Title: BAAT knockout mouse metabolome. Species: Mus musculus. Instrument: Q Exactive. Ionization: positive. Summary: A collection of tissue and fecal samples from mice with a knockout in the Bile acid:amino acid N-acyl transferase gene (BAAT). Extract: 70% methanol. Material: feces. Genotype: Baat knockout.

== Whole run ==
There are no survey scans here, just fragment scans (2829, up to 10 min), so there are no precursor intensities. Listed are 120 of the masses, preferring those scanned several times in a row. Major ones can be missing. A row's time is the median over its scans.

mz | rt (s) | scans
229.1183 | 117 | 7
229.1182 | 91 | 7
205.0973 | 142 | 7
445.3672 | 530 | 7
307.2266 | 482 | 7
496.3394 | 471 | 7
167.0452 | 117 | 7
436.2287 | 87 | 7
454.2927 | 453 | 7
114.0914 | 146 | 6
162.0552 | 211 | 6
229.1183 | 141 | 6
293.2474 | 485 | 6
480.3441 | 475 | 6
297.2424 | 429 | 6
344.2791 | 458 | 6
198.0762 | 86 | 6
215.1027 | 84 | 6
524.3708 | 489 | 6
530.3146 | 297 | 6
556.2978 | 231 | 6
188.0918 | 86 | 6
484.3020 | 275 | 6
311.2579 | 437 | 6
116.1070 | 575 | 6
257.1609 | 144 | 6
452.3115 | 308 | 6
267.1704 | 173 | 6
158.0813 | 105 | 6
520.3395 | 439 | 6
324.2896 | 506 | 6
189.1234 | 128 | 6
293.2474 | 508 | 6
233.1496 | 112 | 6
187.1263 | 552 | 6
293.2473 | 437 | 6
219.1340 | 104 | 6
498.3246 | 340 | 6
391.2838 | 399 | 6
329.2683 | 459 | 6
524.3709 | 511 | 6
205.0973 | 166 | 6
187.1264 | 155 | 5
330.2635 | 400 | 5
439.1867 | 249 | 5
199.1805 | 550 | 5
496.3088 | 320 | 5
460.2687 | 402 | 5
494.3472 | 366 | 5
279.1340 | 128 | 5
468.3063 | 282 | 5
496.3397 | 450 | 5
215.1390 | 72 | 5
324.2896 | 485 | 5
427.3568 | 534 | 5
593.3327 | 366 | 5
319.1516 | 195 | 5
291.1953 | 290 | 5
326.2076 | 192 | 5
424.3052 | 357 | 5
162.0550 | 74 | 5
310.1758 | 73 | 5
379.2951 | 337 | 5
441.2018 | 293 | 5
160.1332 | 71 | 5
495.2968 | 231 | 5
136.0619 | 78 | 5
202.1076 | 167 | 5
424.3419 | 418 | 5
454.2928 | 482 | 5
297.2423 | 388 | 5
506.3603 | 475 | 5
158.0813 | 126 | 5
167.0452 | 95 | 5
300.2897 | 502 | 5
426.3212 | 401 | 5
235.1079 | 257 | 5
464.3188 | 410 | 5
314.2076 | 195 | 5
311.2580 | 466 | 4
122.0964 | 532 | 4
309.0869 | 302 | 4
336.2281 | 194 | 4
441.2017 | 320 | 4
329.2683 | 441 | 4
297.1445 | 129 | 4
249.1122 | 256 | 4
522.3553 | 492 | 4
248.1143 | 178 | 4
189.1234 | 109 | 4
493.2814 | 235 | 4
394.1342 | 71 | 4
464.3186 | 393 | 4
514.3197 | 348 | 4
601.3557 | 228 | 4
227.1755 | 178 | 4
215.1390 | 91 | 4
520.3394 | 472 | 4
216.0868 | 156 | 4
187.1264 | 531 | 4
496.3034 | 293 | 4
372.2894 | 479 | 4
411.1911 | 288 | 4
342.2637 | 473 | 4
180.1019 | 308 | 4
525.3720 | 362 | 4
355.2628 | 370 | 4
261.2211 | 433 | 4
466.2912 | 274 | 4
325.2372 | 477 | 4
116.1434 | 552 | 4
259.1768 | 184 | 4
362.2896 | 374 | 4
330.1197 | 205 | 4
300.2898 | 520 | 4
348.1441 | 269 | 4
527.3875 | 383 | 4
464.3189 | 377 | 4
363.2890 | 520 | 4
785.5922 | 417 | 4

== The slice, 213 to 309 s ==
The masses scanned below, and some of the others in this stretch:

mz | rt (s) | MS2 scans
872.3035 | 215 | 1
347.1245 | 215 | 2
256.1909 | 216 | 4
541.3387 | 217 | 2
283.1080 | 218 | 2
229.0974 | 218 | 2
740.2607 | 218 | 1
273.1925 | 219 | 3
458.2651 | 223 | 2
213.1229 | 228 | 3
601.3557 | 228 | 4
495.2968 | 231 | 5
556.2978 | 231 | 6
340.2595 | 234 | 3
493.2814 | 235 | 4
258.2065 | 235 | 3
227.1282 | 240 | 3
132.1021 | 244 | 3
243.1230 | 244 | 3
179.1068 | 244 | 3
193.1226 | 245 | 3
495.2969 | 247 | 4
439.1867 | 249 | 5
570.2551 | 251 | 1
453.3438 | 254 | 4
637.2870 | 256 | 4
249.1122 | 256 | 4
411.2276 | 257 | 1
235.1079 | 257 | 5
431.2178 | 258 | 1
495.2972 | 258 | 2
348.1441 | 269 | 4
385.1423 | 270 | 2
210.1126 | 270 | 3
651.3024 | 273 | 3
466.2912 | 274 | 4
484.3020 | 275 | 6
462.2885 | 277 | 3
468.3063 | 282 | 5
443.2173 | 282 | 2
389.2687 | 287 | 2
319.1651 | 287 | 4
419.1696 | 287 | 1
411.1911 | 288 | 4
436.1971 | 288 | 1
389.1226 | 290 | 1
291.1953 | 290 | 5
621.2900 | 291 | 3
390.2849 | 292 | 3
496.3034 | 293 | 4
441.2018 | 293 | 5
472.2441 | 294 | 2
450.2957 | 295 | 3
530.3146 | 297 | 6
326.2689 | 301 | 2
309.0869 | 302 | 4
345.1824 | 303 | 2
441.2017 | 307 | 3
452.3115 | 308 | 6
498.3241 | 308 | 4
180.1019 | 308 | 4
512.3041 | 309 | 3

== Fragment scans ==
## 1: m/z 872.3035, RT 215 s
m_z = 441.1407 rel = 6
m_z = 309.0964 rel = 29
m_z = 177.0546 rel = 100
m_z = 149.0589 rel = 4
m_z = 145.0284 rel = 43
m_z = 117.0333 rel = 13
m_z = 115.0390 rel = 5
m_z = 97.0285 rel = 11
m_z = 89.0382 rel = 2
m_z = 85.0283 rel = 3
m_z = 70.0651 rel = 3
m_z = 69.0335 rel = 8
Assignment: Likely formula C35H50O24 ([M+NH4]+, ion C35H54NO24+). (p = 0.90). Class: Cinnamic acids and derivatives.
Peaks: 309.0964 = C15H17O7+; 177.0546 = C10H9O3+; 145.0284 = C9H5O2+; 117.0333 = C8H5O+; 115.0390 = C5H7O3+; 97.0285 = C5H5O2+; 69.0335 = C4H5O+

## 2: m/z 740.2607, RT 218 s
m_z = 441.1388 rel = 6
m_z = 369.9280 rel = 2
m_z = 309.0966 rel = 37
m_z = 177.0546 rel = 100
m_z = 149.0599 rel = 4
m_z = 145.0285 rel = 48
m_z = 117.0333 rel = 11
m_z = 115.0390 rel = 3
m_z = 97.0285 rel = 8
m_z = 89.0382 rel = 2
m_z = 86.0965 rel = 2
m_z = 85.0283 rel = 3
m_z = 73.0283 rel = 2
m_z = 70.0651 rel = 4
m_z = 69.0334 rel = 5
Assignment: Likely formula C30H42O20 ([M+NH4]+, ion C30H46NO20+). (p = 0.98). Class: Cinnamic acids and derivatives.
Chance of each structure for C30H42O20 [M+NH4]+: COc1cc(C=CC(=O)OCC2OC(OC3C(O)COC(OC4COC(OC5COC(O)C(O)C5O)C(O)C4O)C3O)C(O)C2O)ccc1O (0.09); COc1cc(C=CC(=O)OCC2OC(OC3C(O)COC(OC4COC(O)C(O)C4O)C3O)C(OC3OCC(O)C(O)C3O)C2O)ccc1O (0.07); COc1cc(C=CC(=O)OCC2OC(OC3C(OC4OCC(O)C(O)C4O)COC(OC(CO)C(O)C(O)C=O)C3O)C(O)C2O)ccc1O (0.04); other (0.80)
Peaks: 441.1388 = C20H25O11+; 309.0966 = C15H17O7+; 177.0546 = C10H9O3+; 145.0285 = C9H5O2+; 117.0333 = C8H5O+; 97.0285 = C5H5O2+; 69.0334 = C4H5O+

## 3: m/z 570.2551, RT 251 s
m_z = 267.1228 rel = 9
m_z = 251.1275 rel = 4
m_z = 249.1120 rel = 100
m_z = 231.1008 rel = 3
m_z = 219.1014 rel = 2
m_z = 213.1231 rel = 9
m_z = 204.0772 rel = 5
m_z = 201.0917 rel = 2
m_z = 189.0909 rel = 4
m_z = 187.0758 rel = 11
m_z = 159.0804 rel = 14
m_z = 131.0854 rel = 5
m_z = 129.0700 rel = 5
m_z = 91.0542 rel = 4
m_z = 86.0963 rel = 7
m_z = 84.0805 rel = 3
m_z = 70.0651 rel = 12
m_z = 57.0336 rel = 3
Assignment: Ion formula C27H40NO12+; adduct and structure open. (p = 1.00). Class: Lignan glycosides.
Peaks: 267.1228 = C14H19O5+; 251.1275 = C14H19O4+; 249.1120 = C14H17O4+; 189.0909 = C12H13O2+; 187.0758 = C12H11O2+; 159.0804 = C11H11O+; 131.0854 = C10H11+; 129.0700 = C10H9+

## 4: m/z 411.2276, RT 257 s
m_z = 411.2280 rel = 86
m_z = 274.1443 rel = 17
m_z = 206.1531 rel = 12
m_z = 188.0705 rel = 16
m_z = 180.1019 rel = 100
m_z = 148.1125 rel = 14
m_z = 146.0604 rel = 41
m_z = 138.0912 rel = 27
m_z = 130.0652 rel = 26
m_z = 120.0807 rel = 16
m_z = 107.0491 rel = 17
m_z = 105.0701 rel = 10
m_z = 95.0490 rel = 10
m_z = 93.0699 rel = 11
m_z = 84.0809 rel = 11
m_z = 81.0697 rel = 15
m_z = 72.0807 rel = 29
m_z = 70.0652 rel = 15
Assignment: Likely formula C24H30N2O4 ([M+H]+, ion C24H31N2O4+). (p = 0.83).
Chance of each structure for C24H30N2O4 [M+H]+: 1-N,4-N-bis(2-phenoxyethyl)cyclohexane-1,4-dicarboxamide, O=C(NCCOc1ccccc1)C1CCC(C(=O)NCCOc2ccccc2)CC1 (0.35); other (0.65)
Peaks: 411.2280 = C24H31N2O4+ precursor; 274.1443 = C16H20NO3+; 206.1531 = C13H20NO+; 188.0705 = C11H10NO2+; 180.1019 = C10H14NO2+; 148.1125 = C10H14N+; 146.0604 = C9H8NO+; 138.0912 = C8H12NO+; 130.0652 = C9H8N+; 120.0807 = C8H10N+; 107.0491 = C7H7O+; 105.0701 = C8H9+; 95.0490 = C6H7O+; 93.0699 = C7H9+; 84.0809 = C5H10N+; 81.0697 = C6H9+; 72.0807 = C4H10N+; 70.0652 = C4H8N+

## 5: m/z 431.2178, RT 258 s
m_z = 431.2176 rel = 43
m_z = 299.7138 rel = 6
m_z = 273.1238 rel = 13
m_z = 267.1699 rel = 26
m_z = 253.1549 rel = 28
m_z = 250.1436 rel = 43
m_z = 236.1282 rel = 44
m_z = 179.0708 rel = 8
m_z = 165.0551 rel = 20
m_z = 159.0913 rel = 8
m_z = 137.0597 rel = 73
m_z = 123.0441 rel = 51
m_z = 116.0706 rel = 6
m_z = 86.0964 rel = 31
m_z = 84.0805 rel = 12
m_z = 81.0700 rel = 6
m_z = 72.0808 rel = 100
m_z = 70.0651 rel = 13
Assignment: Likely formula C23H30N2O6 ([M+H]+, ion C23H31N2O6+). (p = 0.99). Class: Phenols.
Chance of each structure for C23H30N2O6 [M+H]+: COc1cc(CCC(=O)NCCCCNC(=O)CCc2ccc(O)c(O)c2)ccc1O (in silico) (0.20); COc1ccc(CCC(=O)NCCCCNC(=O)CCc2ccc(O)c(O)c2)cc1O (in silico) (0.03); other (0.77)
Peaks: 431.2176 = C23H31N2O6+ precursor; 273.1238 = C15H17N2O3+; 267.1699 = C14H23N2O3+; 253.1549 = C13H21N2O3+; 250.1436 = C14H20NO3+; 236.1282 = C13H18NO3+; 179.0708 = C10H11O3+; 165.0551 = C9H9O3+; 159.0913 = C10H11N2+; 137.0597 = C8H9O2+; 123.0441 = C7H7O2+; 116.0706 = C5H10NO2+; 86.0964 = C5H12N+; 84.0805 = C5H10N+; 81.0700 = C6H9+; 72.0808 = C4H10N+; 70.0651 = C4H8N+

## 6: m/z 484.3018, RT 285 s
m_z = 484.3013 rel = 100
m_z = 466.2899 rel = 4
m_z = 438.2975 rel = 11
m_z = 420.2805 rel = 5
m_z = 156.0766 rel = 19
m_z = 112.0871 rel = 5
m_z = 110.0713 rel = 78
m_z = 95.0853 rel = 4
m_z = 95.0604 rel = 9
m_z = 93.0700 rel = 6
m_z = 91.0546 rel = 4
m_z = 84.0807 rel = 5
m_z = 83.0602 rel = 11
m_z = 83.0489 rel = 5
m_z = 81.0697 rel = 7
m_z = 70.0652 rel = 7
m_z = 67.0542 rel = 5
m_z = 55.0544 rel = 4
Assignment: Likely formula C24H41N3O7 ([M+H]+, ion C24H42N3O7+). (p = 0.75). Class: Carboxylic acids and derivatives. This scan alone may not settle the call.
Peaks: 484.3013 = C24H42N3O7+ precursor; 466.2899 = C24H40N3O6+ (H2O lost); 438.2975 = C23H40N3O5+ (CH2O2 lost); 156.0766 = C6H10N3O2+; 112.0871 = C5H10N3+; 110.0713 = C5H8N3+; 95.0853 = C7H11+; 95.0604 = C5H7N2+; 93.0700 = C7H9+; 91.0546 = C7H7+; 84.0807 = C5H10N+; 83.0602 = C4H7N2+; 83.0489 = C5H7O+; 81.0697 = C6H9+; 70.0652 = C4H8N+; 67.0542 = C5H7+; 55.0544 = C4H7+

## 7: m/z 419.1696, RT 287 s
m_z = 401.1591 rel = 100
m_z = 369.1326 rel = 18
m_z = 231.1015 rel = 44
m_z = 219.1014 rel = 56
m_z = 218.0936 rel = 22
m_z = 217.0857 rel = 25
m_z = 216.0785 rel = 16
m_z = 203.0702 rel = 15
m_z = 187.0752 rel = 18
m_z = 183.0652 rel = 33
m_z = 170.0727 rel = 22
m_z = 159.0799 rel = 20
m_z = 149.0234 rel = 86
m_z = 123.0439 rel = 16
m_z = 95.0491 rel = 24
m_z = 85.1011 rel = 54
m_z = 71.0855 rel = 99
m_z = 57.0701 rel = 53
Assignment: Likely formula C22H26O8 ([M+H]+, ion C22H27O8+). (p = 0.83).
Chance of each structure for C22H26O8 [M+H]+: syringaresinol, COc1cc(C2OCC3C(c4cc(OC)c(O)c(OC)c4)OCC23)cc(OC)c1O (0.17); COc1cc2c(c(OC)c1O)C1c3c(cc(OC)c(O)c3OC)OCC(C2)C1CO (0.09); COc1cc2c(c(OC)c1O)OCC1Cc3cc(OC)c(O)c(OC)c3C2C1CO (0.07); other (0.67)
Peaks: 401.1591 = C22H25O7+ (H2O lost); 369.1326 = C21H21O6+; 231.1015 = C14H15O3+; 219.1014 = C13H15O3+; 218.0936 = C13H14O3+•; 217.0857 = C13H13O3+; 216.0785 = C13H12O3+•; 203.0702 = C12H11O3+; 187.0752 = C12H11O2+; 183.0652 = C9H11O4+; 170.0727 = C12H10O+•; 159.0799 = C11H11O+; 149.0234 = C8H5O3+; 123.0439 = C7H7O2+; 95.0491 = C6H7O+; 85.1011 = C6H13+; 71.0855 = C5H11+; 57.0701 = C4H9+

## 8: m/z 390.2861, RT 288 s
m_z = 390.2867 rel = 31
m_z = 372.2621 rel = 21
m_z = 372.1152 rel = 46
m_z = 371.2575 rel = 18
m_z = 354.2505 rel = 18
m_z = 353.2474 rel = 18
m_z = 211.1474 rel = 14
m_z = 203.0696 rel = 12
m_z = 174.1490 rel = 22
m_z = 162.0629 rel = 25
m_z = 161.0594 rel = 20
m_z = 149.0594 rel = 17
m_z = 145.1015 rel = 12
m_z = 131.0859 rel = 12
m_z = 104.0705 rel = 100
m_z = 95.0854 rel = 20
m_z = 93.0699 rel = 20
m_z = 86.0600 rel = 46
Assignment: Tentative composition C20H40NO6+. This scan alone may not settle the call. (p = 0.83).
Peaks: 390.2867 = C20H40NO6+ precursor; 211.1474 = C16H19+; 174.1490 = C9H20NO2+; 161.0594 = C10H9O2+; 149.0594 = C9H9O2+; 145.1015 = C11H13+; 131.0859 = C10H11+; 104.0705 = C4H10NO2+; 95.0854 = C7H11+; 93.0699 = C7H9+; 86.0600 = C4H8NO+

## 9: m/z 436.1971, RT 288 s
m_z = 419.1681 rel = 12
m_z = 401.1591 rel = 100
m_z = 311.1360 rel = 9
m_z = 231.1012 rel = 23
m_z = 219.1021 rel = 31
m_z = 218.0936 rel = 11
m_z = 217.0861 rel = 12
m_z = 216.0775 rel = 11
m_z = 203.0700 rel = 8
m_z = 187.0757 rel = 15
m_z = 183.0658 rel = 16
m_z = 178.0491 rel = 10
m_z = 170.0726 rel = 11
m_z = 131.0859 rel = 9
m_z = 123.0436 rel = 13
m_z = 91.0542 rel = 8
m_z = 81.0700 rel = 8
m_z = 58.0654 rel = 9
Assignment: Elutes with scan 7, and together they fit one molecule, C22H26O8, as [M+H]+ there and [M+NH4]+ here. The ion is then C22H30NO8+.
Peaks: 401.1591 = C22H25O7+ (H2O + NH3 lost); 231.1012 = C14H15O3+; 219.1021 = C13H15O3+; 218.0936 = C13H14O3+•; 217.0861 = C13H13O3+; 216.0775 = C13H12O3+•; 203.0700 = C12H11O3+; 187.0757 = C12H11O2+; 183.0658 = C9H11O4+; 178.0491 = C9H8NO3+; 170.0726 = C12H10O+•; 131.0859 = C10H11+; 123.0436 = C7H7O2+; 91.0542 = C7H7+; 81.0700 = C6H9+

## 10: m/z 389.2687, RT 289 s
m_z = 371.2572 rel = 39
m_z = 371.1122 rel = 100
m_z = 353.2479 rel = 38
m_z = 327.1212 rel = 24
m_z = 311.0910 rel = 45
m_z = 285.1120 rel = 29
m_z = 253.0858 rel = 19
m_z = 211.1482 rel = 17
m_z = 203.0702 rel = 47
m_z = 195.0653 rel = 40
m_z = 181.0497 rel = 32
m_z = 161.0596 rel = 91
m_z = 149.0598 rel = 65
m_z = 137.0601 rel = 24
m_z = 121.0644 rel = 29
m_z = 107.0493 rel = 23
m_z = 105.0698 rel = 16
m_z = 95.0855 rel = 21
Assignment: Ion formula C24H37O4+; adduct and structure open. (p = 0.98). Class: Steroids and steroid derivatives.
Peaks: 371.2572 = C24H35O3+ (H2O lost); 353.2479 = C24H33O2+ (2 H2O lost); 211.1482 = C16H19+; 203.0702 = C12H11O3+; 195.0653 = C10H11O4+; 181.0497 = C9H9O4+; 161.0596 = C10H9O2+; 149.0598 = C9H9O2+; 137.0601 = C8H9O2+; 121.0644 = C8H9O+; 107.0493 = C7H7O+; 105.0698 = C8H9+; 95.0855 = C7H11+

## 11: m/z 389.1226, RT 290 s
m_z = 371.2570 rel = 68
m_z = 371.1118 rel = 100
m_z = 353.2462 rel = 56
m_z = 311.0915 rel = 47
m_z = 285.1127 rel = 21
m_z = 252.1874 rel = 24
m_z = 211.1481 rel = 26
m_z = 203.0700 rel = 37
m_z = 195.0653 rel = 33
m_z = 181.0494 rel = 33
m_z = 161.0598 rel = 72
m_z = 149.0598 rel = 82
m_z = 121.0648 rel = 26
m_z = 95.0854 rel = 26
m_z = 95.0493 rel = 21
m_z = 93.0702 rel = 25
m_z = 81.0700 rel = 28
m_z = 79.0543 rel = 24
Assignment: Ion formula C20H21O8+; adduct and structure open. Another ion of the same compound would help confirm this. (p = 0.95).
Peaks: 371.1118 = C20H19O7+ (H2O lost); 311.0915 = C18H15O5+ (C2H6O3 lost); 285.1127 = C17H17O4+; 211.1481 = C16H19+; 203.0700 = C12H11O3+; 195.0653 = C10H11O4+; 181.0494 = C9H9O4+; 161.0598 = C10H9O2+; 149.0598 = C9H9O2+; 121.0648 = C8H9O+; 95.0854 = C7H11+; 95.0493 = C6H7O+; 93.0702 = C7H9+; 81.0700 = C6H9+; 79.0543 = C6H7+

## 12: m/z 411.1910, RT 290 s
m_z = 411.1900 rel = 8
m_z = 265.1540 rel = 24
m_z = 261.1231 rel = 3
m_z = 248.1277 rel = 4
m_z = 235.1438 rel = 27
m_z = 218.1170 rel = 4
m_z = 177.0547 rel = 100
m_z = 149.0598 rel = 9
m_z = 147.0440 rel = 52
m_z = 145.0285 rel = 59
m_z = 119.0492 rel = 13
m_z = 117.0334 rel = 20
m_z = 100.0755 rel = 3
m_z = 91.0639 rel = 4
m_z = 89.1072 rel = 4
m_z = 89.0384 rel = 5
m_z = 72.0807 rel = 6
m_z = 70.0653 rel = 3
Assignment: [M+H]+ of C23H26N2O5, probably COc1cc(C=CC(=O)NCCCCNC(=O)C=Cc2ccc(O)cc2)ccc1O. (p = 0.73). Class: Cinnamic acids and derivatives.
Chance of each structure for C23H26N2O5 [M+H]+: COc1cc(C=CC(=O)NCCCCNC(=O)C=Cc2ccc(O)cc2)ccc1O (0.73); Coumaroyl feruloylputrescine, COc1cc(C=CC(=O)N(CCCCN)C(=O)C=Cc2ccc(O)cc2)ccc1O (0.04); other (0.23)
Peaks: 411.1900 = C23H27N2O5+ precursor; 265.1540 = C14H21N2O3+; 248.1277 = C14H18NO3+; 235.1438 = C13H19N2O2+; 177.0547 = C10H9O3+ feruloyl acylium; 149.0598 = C9H9O2+; 147.0440 = C9H7O2+ coumaroyl acylium; 145.0285 = C9H5O2+; 119.0492 = C8H7O+; 117.0334 = C8H5O+; 89.1072 = C4H13N2+; 89.0384 = C7H5+; 72.0807 = C4H10N+

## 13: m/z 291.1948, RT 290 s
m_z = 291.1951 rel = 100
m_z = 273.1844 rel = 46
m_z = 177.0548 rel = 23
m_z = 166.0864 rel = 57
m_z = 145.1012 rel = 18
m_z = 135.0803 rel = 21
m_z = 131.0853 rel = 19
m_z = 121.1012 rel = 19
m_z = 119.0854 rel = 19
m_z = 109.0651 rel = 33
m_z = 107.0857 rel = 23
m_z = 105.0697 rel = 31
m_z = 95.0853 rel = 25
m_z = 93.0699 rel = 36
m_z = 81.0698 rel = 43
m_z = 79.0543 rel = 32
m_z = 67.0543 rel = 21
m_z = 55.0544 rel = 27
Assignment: Ion formula C18H27O3+; adduct and structure open. (p = 1.00).
Peaks: 291.1951 = C18H27O3+ precursor; 273.1844 = C18H25O2+ (H2O lost); 177.0548 = C10H9O3+; 145.1012 = C11H13+; 135.0803 = C9H11O+; 131.0853 = C10H11+; 121.1012 = C9H13+; 119.0854 = C9H11+; 109.0651 = C7H9O+; 107.0857 = C8H11+; 105.0697 = C8H9+; 95.0853 = C7H11+; 93.0699 = C7H9+; 81.0698 = C6H9+; 79.0543 = C6H7+; 67.0543 = C5H7+; 55.0544 = C4H7+

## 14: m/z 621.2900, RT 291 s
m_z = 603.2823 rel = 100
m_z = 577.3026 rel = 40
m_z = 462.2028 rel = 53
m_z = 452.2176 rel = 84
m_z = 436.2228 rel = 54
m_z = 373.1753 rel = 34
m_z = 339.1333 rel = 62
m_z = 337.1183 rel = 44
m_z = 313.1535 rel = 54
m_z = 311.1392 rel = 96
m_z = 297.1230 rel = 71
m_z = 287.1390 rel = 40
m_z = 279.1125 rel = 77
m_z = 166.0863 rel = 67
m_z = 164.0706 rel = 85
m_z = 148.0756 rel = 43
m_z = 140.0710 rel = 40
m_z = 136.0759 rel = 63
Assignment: Likely formula C33H40N4O8 ([M+H]+, ion C33H41N4O8+). (p = 0.71).
Peaks: 603.2823 = C33H39N4O7+ (H2O lost); 577.3026 = C32H41N4O6+ (CO2 lost); 462.2028 = C26H28N3O5+; 452.2176 = C25H30N3O5+; 436.2228 = C25H30N3O4+; 373.1753 = C20H25N2O5+; 339.1333 = C19H19N2O4+; 337.1183 = C19H17N2O4+; 313.1535 = C18H21N2O3+; 311.1392 = C18H19N2O3+; 297.1230 = C17H17N2O3+; 287.1390 = C16H19N2O3+; 279.1125 = C17H15N2O2+; 166.0863 = C9H12NO2+; 164.0706 = C9H10NO2+; 148.0756 = C9H10NO+; 140.0710 = C7H10NO2+; 136.0759 = C8H10NO+

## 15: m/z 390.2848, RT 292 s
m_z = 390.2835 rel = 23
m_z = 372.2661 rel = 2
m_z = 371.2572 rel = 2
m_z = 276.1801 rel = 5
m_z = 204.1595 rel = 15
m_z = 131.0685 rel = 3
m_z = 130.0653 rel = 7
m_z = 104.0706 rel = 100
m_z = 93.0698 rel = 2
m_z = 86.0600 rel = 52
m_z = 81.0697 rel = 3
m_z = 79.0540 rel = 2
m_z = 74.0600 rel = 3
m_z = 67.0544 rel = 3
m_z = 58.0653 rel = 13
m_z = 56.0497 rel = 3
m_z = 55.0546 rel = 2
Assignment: Tentative composition C20H40NO6+. This scan alone may not settle the call. (p = 0.73).
Peaks: 390.2835 = C20H40NO6+ precursor; 276.1801 = C13H26NO5+; 204.1595 = C10H22NO3+; 130.0653 = C9H8N+; 104.0706 = C4H10NO2+; 86.0600 = C4H8NO+; 58.0653 = C3H8N+

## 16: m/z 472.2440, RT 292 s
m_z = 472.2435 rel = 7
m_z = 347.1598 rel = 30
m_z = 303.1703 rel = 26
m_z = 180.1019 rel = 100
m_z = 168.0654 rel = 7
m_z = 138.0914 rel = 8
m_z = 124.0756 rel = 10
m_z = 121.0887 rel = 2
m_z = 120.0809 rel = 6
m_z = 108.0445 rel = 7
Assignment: Tentative composition C25H34N3O6+. Another ion of the same compound would help confirm this. (p = 0.79).
Peaks: 472.2435 = C25H34N3O6+ precursor; 347.1598 = C18H23N2O5+; 303.1703 = C17H23N2O3+; 180.1019 = C10H14NO2+; 168.0654 = C8H10NO3+; 138.0914 = C8H12NO+; 124.0756 = C7H10NO+; 120.0809 = C8H10N+; 108.0445 = C6H6NO+

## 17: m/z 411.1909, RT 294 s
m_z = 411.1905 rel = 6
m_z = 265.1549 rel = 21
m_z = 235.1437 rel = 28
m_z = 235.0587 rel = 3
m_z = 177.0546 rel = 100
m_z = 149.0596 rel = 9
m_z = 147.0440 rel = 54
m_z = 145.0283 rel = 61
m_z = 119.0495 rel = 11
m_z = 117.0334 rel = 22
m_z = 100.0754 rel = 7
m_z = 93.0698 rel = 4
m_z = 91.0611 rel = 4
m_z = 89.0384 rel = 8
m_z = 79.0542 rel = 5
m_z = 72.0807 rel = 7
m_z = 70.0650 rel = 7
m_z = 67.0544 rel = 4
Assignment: [M+H]+ of C23H26N2O5, probably COc1cc(C=CC(=O)NCCCCNC(=O)C=Cc2ccc(O)cc2)ccc1O. (p = 0.72). Class: Cinnamic acids and derivatives.
Chance of each structure for C23H26N2O5 [M+H]+: COc1cc(C=CC(=O)NCCCCNC(=O)C=Cc2ccc(O)cc2)ccc1O (0.72); Coumaroyl feruloylputrescine, COc1cc(C=CC(=O)N(CCCCN)C(=O)C=Cc2ccc(O)cc2)ccc1O (0.04); other (0.24)
Peaks: 411.1905 = C23H27N2O5+ precursor; 265.1549 = C14H21N2O3+; 235.1437 = C13H19N2O2+; 177.0546 = C10H9O3+ feruloyl acylium; 149.0596 = C9H9O2+; 147.0440 = C9H7O2+ coumaroyl acylium; 145.0283 = C9H5O2+; 119.0495 = C8H7O+; 117.0334 = C8H5O+; 100.0754 = C5H10NO+; 93.0698 = C7H9+; 89.0384 = C7H5+; 79.0542 = C6H7+; 72.0807 = C4H10N+; 70.0650 = C4H8N+

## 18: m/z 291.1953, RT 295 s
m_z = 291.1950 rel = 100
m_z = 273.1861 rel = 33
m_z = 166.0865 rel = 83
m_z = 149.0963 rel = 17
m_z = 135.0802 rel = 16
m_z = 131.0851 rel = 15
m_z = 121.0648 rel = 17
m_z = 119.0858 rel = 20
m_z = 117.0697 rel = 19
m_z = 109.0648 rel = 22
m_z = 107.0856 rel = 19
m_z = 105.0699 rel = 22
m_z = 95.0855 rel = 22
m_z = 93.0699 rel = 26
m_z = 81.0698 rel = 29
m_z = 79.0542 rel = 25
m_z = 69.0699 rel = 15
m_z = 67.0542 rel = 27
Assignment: Ion formula C18H27O3+; adduct and structure open. (p = 0.97).
Peaks: 291.1950 = C18H27O3+ precursor; 149.0963 = C10H13O+; 135.0802 = C9H11O+; 131.0851 = C10H11+; 121.0648 = C8H9O+; 119.0858 = C9H11+; 117.0697 = C9H9+; 109.0648 = C7H9O+; 107.0856 = C8H11+; 105.0699 = C8H9+; 95.0855 = C7H11+; 93.0699 = C7H9+; 81.0698 = C6H9+; 79.0542 = C6H7+; 69.0699 = C5H9+; 67.0542 = C5H7+

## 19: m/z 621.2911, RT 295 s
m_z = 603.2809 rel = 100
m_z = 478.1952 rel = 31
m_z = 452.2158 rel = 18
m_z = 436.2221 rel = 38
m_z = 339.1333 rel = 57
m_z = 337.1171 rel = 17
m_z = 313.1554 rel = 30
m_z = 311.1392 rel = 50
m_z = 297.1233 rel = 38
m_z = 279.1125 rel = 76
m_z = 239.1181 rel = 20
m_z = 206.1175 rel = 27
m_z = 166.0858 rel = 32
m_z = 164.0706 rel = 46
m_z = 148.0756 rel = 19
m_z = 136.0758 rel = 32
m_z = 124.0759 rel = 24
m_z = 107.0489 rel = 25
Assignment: Tentative composition C33H41N4O8+. (p = 0.71).
Peaks: 603.2809 = C33H39N4O7+ (H2O lost); 452.2158 = C22H32N2O8+•; 436.2221 = C25H30N3O4+; 339.1333 = C19H19N2O4+; 337.1171 = C19H17N2O4+; 313.1554 = C18H21N2O3+; 311.1392 = C18H19N2O3+; 297.1233 = C17H17N2O3+; 279.1125 = C17H15N2O2+; 239.1181 = C15H15N2O+; 206.1175 = C12H16NO2+; 166.0858 = C9H12NO2+; 164.0706 = C9H10NO2+; 148.0756 = C9H10NO+; 136.0758 = C8H10NO+; 124.0759 = C7H10NO+; 107.0489 = C7H7O+

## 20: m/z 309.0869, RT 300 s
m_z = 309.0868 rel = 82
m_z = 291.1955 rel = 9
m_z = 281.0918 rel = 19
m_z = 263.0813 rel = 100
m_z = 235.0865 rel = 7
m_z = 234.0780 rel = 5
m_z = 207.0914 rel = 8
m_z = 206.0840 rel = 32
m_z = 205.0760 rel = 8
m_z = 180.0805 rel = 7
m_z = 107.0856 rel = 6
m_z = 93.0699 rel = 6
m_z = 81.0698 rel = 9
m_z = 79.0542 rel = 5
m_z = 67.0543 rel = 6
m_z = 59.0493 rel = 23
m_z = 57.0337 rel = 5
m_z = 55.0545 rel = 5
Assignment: [M+H]+ of C17H12N2O4, probably Flazin, O=C(O)c1cc2c([nH]c3ccccc32)c(-c2ccc(CO)o2)n1. (p = 0.72). Class: Harmala alkaloids.
Chance of each structure for C17H12N2O4 [M+H]+: Flazin, O=C(O)c1cc2c([nH]c3ccccc32)c(-c2ccc(CO)o2)n1 (0.72); other (0.28)
Peaks: 309.0868 = C17H13N2O4+ precursor; 281.0918 = C16H13N2O3+ (CO lost); 263.0813 = C16H11N2O2+ (CH2O2 lost); 235.0865 = C15H11N2O+ (C2H2O3 lost); 207.0914 = C14H11N2+; 206.0840 = C14H10N2+•; 205.0760 = C14H9N2+; 180.0805 = C13H10N+; 79.0542 = C6H7+; 67.0543 = C5H7+; 57.0337 = C3H5O+

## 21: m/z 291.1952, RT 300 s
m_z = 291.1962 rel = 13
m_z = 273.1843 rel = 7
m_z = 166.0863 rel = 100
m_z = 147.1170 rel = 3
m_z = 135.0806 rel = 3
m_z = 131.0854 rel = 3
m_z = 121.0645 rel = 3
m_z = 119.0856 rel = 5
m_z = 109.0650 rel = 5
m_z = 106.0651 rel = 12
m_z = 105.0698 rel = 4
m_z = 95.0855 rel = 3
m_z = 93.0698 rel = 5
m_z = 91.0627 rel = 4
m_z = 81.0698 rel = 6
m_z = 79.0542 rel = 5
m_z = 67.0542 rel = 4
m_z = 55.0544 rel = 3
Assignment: Ion formula C18H27O3+; adduct and structure open. Some main peaks are unassigned, so the spectrum may be mixed.

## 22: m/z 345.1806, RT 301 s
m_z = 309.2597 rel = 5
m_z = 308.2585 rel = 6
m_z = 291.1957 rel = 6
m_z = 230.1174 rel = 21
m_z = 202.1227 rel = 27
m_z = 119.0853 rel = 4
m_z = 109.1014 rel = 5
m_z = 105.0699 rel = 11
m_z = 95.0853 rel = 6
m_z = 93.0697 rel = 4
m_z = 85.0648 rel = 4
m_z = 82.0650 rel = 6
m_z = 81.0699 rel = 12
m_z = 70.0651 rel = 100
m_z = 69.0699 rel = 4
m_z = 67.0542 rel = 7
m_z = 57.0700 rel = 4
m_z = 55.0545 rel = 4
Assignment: Likely formula C19H24N2O4 ([M+H]+, ion C19H25N2O4+). (p = 0.90).
Chance of each structure for C19H24N2O4 [M+H]+: O=C(O)C1CCCN1C(=O)C1CCCN1C(=O)CCc1ccccc1 (in silico) (0.15); other (0.85)
Peaks: 230.1174 = C14H16NO2+; 202.1227 = C13H16NO+; 119.0853 = C9H11+; 109.1014 = C8H13+; 105.0699 = C8H9+; 95.0853 = C7H11+; 93.0697 = C7H9+; 85.0648 = C5H9O+; 82.0650 = C5H8N+; 81.0699 = C6H9+; 70.0651 = C4H8N+; 69.0699 = C5H9+; 67.0542 = C5H7+

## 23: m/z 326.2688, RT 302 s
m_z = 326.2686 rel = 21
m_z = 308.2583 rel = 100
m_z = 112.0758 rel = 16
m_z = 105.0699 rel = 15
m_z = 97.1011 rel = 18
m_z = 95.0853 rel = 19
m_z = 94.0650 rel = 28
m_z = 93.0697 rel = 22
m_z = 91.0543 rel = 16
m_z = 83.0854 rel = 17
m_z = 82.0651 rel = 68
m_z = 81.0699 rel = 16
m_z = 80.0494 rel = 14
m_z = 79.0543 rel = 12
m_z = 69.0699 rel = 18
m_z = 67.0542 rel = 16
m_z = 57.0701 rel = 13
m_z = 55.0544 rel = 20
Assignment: A weak lead: SPB 19:3;O3, C19H35NO3, [M+H]+. (p = 0.75).
Peaks: 326.2686 = C19H36NO3+ precursor; 308.2583 = C19H34NO2+ (H2O lost); 112.0758 = C6H10NO+; 105.0699 = C8H9+; 97.1011 = C7H13+; 95.0853 = C7H11+; 94.0650 = C6H8N+; 93.0697 = C7H9+; 91.0543 = C7H7+; 83.0854 = C6H11+; 82.0651 = C5H8N+; 81.0699 = C6H9+; 80.0494 = C5H6N+; 79.0543 = C6H7+; 69.0699 = C5H9+; 67.0542 = C5H7+; 57.0701 = C4H9+; 55.0544 = C4H7+

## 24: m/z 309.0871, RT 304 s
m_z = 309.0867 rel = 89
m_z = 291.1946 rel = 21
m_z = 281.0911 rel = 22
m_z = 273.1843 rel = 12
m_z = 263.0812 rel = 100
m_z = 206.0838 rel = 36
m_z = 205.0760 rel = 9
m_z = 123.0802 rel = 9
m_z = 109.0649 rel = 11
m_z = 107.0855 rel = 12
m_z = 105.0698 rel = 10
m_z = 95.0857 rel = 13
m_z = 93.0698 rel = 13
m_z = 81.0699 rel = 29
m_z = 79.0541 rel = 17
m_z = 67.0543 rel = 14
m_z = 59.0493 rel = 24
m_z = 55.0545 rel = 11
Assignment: [M+H]+ of C17H12N2O4, probably Flazin, O=C(O)c1cc2c([nH]c3ccccc32)c(-c2ccc(CO)o2)n1. (p = 0.71). Class: Harmala alkaloids.
Chance of each structure for C17H12N2O4 [M+H]+: Flazin, O=C(O)c1cc2c([nH]c3ccccc32)c(-c2ccc(CO)o2)n1 (0.71); other (0.29)
Peaks: 309.0867 = C17H13N2O4+ precursor; 281.0911 = C16H13N2O3+ (CO lost); 263.0812 = C16H11N2O2+ (CH2O2 lost); 206.0838 = C14H10N2+•; 205.0760 = C14H9N2+; 79.0541 = C6H7+; 67.0543 = C5H7+

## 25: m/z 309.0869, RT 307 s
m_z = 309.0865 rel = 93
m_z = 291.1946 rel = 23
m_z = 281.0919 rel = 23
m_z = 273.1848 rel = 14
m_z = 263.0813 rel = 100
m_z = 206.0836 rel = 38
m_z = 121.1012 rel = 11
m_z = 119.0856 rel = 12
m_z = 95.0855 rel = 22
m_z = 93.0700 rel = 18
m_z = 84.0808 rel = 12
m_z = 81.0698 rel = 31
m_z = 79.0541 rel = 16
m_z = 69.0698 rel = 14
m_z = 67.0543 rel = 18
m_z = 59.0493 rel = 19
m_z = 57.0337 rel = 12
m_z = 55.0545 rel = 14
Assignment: [M+H]+ of C17H12N2O4, probably Flazin, O=C(O)c1cc2c([nH]c3ccccc32)c(-c2ccc(CO)o2)n1.

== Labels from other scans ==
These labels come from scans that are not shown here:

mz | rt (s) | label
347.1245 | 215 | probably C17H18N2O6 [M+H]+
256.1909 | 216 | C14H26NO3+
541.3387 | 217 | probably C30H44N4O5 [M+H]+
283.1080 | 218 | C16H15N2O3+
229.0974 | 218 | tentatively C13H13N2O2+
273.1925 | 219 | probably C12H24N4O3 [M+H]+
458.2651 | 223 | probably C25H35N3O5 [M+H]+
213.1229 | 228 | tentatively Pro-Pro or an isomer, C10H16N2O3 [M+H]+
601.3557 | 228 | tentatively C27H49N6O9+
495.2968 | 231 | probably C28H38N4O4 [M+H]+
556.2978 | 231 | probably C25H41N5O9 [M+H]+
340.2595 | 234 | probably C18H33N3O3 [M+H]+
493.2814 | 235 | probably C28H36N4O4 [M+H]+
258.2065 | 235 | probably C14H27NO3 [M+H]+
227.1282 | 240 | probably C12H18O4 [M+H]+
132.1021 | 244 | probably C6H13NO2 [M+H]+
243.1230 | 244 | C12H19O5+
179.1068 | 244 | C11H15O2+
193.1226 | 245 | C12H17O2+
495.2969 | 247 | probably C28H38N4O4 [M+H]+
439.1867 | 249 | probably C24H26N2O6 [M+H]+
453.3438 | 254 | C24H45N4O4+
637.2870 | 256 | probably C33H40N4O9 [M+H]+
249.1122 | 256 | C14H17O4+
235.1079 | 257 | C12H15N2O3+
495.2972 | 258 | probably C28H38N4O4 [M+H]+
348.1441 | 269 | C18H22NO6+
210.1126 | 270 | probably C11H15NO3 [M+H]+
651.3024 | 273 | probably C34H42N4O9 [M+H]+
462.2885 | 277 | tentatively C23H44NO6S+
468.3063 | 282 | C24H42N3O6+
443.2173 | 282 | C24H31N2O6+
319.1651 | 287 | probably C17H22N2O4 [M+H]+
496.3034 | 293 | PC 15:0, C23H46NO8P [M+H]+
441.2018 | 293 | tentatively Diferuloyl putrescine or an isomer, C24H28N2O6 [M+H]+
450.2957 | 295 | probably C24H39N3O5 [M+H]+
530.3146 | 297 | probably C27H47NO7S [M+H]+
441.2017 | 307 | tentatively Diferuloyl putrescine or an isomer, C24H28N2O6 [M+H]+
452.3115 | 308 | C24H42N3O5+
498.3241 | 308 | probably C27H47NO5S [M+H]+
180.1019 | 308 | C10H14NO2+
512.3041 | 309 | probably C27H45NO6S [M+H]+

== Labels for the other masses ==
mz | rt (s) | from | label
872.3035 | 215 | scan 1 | probably C35H50O24 [M+NH4]+
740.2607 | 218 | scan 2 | probably C30H42O20 [M+NH4]+
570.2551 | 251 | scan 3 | C27H40NO12+
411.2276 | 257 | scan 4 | probably C24H30N2O4 [M+H]+
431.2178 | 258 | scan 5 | probably C23H30N2O6 [M+H]+
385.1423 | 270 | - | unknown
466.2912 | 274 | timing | probably [M+H-H2O]+ of the molecule that gives 484.3020 (C24H41N3O7)
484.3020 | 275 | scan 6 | probably C24H41N3O7 [M+H]+
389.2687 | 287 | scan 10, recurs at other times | C24H37O4+ (perhaps background, or a peak's tail)
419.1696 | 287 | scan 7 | probably C22H26O8 [M+H]+
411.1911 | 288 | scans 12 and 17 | likely COc1cc(C=CC(=O)NCCCCNC(=O)C=Cc2ccc(O)cc2)ccc1O, C23H26N2O5 [M+H]+
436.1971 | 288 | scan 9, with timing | probably [M+NH4]+ of the molecule that gives 419.1696 (C22H26O8)
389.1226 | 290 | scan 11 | probably C20H21O8+
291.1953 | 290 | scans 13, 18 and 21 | C18H27O3+
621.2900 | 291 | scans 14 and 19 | probably C33H40N4O8 [M+H]+
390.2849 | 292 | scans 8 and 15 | tentatively C20H40NO6+
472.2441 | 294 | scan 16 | tentatively C25H34N3O6+
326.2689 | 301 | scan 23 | tentatively SPB 19:3;O3, C19H35NO3 [M+H]+
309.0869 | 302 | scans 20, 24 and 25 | likely Flazin, C17H12N2O4 [M+H]+
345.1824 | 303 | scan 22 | probably C19H24N2O4 [M+H]+

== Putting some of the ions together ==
- At 275 s, 2 masses probably come from one molecule, C24H41N3O7: 484.3020 [M+H]+ and 466.2912 [M+H-H2O]+.
- At 287 s, 2 masses probably come from one molecule, C22H26O8: 419.1696 [M+H]+ and 436.1971 [M+NH4]+.